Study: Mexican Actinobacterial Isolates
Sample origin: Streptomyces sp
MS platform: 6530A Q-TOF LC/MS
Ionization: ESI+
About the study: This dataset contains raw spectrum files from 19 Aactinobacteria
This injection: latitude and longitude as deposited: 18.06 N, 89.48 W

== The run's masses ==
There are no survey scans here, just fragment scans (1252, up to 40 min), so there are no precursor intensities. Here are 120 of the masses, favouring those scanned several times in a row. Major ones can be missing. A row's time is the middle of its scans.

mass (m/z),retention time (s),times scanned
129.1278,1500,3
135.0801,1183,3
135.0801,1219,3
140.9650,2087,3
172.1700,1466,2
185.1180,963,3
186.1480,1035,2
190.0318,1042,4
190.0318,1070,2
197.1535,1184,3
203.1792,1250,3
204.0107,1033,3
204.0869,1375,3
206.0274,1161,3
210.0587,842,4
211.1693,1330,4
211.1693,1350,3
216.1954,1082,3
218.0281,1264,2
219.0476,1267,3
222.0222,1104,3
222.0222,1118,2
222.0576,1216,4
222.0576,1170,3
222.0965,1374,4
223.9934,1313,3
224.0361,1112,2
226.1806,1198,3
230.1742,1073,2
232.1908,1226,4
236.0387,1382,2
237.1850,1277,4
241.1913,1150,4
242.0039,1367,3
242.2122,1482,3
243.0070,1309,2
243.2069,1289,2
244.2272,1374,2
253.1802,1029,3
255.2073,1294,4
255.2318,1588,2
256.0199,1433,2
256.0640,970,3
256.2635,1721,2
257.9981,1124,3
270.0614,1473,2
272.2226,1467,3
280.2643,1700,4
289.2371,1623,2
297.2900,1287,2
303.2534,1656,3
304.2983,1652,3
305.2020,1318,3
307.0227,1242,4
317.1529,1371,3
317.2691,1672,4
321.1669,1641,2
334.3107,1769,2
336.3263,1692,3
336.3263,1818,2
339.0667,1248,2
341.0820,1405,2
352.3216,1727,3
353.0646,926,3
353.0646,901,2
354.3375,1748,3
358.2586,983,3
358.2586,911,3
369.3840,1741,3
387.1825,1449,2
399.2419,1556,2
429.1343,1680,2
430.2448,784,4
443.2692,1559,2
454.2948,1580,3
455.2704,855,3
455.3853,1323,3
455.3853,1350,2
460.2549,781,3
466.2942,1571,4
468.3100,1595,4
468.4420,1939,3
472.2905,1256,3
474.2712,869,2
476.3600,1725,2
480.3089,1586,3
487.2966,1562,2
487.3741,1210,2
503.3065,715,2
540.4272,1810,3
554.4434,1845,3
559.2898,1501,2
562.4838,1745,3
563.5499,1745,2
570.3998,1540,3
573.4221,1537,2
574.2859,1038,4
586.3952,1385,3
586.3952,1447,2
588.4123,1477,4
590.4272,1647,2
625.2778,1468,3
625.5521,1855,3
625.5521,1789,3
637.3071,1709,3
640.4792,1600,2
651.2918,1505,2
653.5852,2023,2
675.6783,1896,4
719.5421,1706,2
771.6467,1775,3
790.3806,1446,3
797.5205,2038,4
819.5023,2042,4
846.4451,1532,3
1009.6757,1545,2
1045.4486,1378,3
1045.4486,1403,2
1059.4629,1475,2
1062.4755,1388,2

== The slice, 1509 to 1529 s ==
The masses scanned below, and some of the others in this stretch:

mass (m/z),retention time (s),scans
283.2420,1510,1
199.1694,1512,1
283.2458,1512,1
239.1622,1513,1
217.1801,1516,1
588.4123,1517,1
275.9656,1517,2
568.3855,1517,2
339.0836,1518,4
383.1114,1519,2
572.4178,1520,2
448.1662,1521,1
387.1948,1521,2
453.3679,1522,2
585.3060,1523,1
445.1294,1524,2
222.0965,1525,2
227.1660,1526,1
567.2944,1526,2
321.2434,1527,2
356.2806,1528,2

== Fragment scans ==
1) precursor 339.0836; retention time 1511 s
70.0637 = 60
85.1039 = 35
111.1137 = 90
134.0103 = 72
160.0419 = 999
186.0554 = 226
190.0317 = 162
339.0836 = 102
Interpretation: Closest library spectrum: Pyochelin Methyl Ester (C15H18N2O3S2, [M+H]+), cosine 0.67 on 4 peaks; too weak to name it. Formula candidates: C15H19N2O3S2+, score 0.25. Small ions: 70.0637 C4H8N+.

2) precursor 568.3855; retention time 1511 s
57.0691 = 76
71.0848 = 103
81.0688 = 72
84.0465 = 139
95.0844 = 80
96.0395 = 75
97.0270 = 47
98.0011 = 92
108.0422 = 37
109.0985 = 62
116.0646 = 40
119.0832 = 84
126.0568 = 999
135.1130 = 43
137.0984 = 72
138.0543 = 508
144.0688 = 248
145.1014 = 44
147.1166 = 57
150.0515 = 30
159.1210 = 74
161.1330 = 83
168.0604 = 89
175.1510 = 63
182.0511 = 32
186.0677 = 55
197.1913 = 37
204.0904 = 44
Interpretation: Small ions: 71.0848 C5H11+, 57.0691 C4H9+.

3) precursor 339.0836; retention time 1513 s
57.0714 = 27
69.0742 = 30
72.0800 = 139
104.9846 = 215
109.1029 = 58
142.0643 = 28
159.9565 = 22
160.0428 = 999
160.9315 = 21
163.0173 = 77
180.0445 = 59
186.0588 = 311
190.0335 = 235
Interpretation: Tentative: Pyochelin Methyl Ester (C15H18N2O3S2, [M+H]+), COC(=O)C1CSC(C2CSC(c3ccccc3O)=N2)N1C, or a close isomer.
Annotated peaks: 186.0588 C8H12NO2S+ | 160.0428 C6H10NO2S+ | 72.0800 C4H10N+

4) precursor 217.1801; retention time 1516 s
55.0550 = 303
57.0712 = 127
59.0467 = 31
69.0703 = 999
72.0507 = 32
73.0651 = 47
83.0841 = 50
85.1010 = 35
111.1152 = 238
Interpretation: Ion C12H25O3+, likely [M+H]+ of C12H24O3; structure open.
Annotated peaks: 111.1152 C8H15+ | 83.0841 C6H11+ | 73.0651 C4H9O+ | 69.0703 C5H9+ | 57.0712 C4H9+ | 55.0550 C4H7+
Chance of each structure for C12H24O3 [M+H]+: CC(C)C(=O)OCC(C)(C)C(O)C(C)C: 28% | (1-hydroxy-2,2,4-trimethylpentan-3-yl) 2-methylpropanoate, CC(C)C(=O)OC(C(C)C)C(C)(C)CO: 7% | 3-hydroxy-2,4,4-trimethylpentyl 2-methylpropanoate, CC(C)C(=O)OCC(C)C(O)C(C)(C)C: 3% | CC(C)C(=O)OC(C(C)CO)C(C)(C)C: 3% | not listed: 59%

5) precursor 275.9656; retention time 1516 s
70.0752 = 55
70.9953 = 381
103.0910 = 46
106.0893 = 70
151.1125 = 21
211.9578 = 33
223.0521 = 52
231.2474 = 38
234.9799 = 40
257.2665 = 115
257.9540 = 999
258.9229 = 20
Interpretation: Formula candidates: C8H7ClN3O2S2+, score 0.50. Losses from the precursor: H2O to 257.9540.

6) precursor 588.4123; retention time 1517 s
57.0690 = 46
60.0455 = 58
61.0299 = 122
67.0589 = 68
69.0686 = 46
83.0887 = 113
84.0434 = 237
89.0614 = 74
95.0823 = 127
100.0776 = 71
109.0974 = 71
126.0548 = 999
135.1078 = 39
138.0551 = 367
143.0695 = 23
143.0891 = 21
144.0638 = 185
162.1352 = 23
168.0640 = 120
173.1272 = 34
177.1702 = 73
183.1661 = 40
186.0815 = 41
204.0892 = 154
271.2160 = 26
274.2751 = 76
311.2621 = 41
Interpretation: Small ions: 89.0614 C4H9O2+, 61.0299 C2H5O2+, 60.0455 C2H6NO+.

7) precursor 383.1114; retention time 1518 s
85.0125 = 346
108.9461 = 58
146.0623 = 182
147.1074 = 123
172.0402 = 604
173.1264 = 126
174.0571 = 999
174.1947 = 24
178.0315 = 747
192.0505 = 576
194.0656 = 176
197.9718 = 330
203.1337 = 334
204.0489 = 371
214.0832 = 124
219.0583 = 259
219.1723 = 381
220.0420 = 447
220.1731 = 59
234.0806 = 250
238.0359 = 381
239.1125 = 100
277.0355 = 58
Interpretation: Formula candidates: C13H23N2O9S+, score 0.18.

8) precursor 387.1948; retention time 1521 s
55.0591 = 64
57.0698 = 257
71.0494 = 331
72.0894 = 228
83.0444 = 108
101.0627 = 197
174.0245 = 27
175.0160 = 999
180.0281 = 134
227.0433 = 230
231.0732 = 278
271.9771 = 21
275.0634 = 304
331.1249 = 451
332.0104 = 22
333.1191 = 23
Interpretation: Best ion formula, uncertain: C21H27N2O5+.
Annotated peaks: 331.1249 C17H19N2O5+ (C4H8 lost) | 275.0634 C13H11N2O5+ | 227.0433 C12H7N2O3+ | 180.0281 C8H6NO4+ | 71.0494 C4H7O+ | 57.0698 C4H9+

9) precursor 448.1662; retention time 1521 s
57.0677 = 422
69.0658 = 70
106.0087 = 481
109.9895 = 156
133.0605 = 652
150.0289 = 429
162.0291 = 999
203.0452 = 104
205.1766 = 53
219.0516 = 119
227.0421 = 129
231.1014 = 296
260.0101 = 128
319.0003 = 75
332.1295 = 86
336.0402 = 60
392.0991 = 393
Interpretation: Losses from the precursor: C4H8 to 392.0991.

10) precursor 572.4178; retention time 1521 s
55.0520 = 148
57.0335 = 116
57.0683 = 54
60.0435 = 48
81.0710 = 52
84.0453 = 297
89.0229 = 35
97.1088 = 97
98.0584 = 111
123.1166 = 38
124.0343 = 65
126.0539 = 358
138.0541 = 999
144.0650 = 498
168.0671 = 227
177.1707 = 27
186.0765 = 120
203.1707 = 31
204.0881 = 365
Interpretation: Small ions: 84.0453 C4H6NO+, 81.0710 C6H9+, 57.0683 C4H9+, 57.0335 C3H5O+. Commonly read as 84.0453 (glutamate or glutamine fragment), though other structures fit.

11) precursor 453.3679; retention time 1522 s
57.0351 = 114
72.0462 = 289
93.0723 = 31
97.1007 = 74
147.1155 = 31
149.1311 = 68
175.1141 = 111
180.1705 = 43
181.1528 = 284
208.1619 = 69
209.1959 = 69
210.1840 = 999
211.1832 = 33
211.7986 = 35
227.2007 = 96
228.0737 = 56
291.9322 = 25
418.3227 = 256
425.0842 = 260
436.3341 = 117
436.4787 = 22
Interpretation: Small ions: 97.1007 C7H13+, 72.0462 C3H6NO+, 57.0351 C3H5O+.

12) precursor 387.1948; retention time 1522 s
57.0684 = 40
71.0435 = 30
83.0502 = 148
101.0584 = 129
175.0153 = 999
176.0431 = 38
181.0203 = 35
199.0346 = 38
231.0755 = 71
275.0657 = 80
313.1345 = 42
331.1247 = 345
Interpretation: Best ion formula, uncertain: C21H27N2O5+.
Annotated peaks: 331.1247 C17H19N2O5+ (C4H8 lost) | 275.0657 C13H11N2O5+ | 231.0755 C12H11N2O3+ | 101.0584 C5H9O2+ | 83.0502 C5H7O+

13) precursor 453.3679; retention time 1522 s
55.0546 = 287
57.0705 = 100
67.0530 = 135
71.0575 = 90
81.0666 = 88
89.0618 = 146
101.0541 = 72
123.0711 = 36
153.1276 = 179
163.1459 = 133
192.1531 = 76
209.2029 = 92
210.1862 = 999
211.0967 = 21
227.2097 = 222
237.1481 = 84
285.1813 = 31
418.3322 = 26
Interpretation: Small ions: 57.0705 C4H9+, 55.0546 C4H7+.

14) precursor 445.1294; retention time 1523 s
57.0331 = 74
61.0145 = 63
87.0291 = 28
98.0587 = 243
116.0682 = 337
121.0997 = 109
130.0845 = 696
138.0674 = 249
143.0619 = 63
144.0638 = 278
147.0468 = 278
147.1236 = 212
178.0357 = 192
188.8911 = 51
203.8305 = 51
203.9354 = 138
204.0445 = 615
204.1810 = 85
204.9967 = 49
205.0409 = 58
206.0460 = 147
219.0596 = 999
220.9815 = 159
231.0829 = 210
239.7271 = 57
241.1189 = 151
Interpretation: Formula candidates: C19H26KN4O4S+, score 0.68. If right, neutral C19H26N4O4S, [M+K]+. Under C19H26KN4O4S+: assigned ions: 178.0357 C6H9KN3O+, 147.1236 C5H15N4O+, 147.0468 C6H11O2S+, 121.0997 C9H13+, 98.0587 C5H8NO+, 57.0331 C3H5O+.

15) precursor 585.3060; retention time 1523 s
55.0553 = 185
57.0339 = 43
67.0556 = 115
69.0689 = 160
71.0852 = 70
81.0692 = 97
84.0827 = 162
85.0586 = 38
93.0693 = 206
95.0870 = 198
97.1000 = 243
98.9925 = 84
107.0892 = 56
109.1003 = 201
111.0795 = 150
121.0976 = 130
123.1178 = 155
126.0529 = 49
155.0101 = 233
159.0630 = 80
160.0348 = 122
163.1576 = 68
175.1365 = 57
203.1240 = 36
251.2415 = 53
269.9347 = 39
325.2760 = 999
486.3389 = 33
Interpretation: Small ions: 123.1178 C9H15+, 97.1000 C7H13+, 95.0870 C7H11+, 71.0852 C5H11+, 69.0689 C5H9+, 67.0556 C5H7+, 55.0553 C4H7+.

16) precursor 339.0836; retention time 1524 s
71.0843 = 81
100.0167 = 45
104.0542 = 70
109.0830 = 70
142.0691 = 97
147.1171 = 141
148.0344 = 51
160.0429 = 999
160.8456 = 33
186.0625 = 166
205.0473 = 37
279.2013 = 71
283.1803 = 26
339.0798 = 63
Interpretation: [M+H]+ of C15H18N2O3S2; best candidate, uncertain: Pyochelin Methyl Ester, COC(=O)C1CSC(C2CSC(c3ccccc3O)=N2)N1C. This scan alone may not settle the call.
Annotated peaks: 339.0798 precursor | 160.0429 C6H10NO2S+ | 147.1171 C11H15+ | 142.0691 C7H12NS+ | 104.0542 C4H10NS+ | 71.0843 C5H11+
Chance of each structure for C15H18N2O3S2 [M+H]+: Pyochelin Methyl Ester, COC(=O)C1CSC(C2CSC(c3ccccc3O)=N2)N1C: 53% | Thiazostatin B, CN1C(C2CSC(c3ccccc3O)=N2)SCC1(C)C(=O)O: 9% | not listed: 38%

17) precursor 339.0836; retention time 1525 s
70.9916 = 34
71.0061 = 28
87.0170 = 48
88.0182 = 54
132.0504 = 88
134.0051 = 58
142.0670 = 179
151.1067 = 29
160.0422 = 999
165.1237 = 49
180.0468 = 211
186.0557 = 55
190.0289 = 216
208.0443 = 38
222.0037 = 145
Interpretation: [M+H]+ of C15H18N2O3S2; best candidate, uncertain: Pyochelin Methyl Ester, COC(=O)C1CSC(C2CSC(c3ccccc3O)=N2)N1C. This scan alone may not settle the call.
Annotated peaks: 222.0037 C10H8NOS2+ | 186.0557 C11H8NO2+ | 180.0468 C9H10NOS+ | 160.0422 C6H10NO2S+ | 142.0670 C7H12NS+ | 134.0051 C7H4NS+ | 87.0170 C2H3N2O2+
Chance of each structure for C15H18N2O3S2 [M+H]+: Pyochelin Methyl Ester, COC(=O)C1CSC(C2CSC(c3ccccc3O)=N2)N1C: 53% | Thiazostatin B, CN1C(C2CSC(c3ccccc3O)=N2)SCC1(C)C(=O)O: 9% | not listed: 38%

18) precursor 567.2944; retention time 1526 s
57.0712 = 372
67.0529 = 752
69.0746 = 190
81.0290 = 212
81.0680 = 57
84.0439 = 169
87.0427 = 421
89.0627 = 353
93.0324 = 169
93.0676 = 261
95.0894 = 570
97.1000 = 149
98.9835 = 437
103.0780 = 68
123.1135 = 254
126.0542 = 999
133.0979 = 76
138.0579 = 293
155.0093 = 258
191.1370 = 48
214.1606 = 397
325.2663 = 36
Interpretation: Small ions: 97.1000 C7H13+, 87.0427 C4H7O2+, 57.0712 C4H9+.

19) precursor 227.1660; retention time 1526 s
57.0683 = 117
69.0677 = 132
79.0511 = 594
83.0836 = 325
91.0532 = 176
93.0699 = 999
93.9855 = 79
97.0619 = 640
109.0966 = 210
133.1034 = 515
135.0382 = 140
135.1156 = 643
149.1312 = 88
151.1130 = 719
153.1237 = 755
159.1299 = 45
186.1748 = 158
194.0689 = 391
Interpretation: Ion C13H23O3+, likely [M+H]+ of C13H22O3; structure open. Some main peaks are unassigned, so the spectrum may be mixed.

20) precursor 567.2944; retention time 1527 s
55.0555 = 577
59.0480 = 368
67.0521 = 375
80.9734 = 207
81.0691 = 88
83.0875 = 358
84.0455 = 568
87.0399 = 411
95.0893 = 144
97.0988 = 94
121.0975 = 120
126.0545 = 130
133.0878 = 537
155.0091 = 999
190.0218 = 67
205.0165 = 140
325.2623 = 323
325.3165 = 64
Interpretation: Small ions: 84.0455 C4H6NO+, 59.0480 C3H7O+, 55.0555 C4H7+. Commonly read as 84.0455 (glutamate or glutamine fragment), though other structures fit.

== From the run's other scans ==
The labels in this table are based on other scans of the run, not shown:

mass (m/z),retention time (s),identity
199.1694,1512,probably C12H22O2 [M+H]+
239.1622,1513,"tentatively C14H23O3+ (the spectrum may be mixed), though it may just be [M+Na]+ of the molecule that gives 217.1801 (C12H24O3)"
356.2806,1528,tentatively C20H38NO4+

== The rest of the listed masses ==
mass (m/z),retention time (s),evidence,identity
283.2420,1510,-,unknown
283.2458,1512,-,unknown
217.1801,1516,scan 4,probably C12H24O3 [M+H]+
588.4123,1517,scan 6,unknown
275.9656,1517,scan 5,unknown
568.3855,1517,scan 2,unknown
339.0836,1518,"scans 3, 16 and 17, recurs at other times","tentatively Pyochelin Methyl Ester or an isomer, C15H18N2O3S2 [M+H]+ (perhaps background, or a peak's tail)"
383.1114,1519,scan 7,unknown
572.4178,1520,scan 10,unknown
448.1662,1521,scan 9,unknown
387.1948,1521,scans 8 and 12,tentatively C21H27N2O5+
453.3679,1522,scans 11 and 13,unknown
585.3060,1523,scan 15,unknown
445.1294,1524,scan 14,unknown
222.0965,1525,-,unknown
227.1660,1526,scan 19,probably C13H22O3 [M+H]+ (the spectrum may be mixed)
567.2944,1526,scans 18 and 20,unknown
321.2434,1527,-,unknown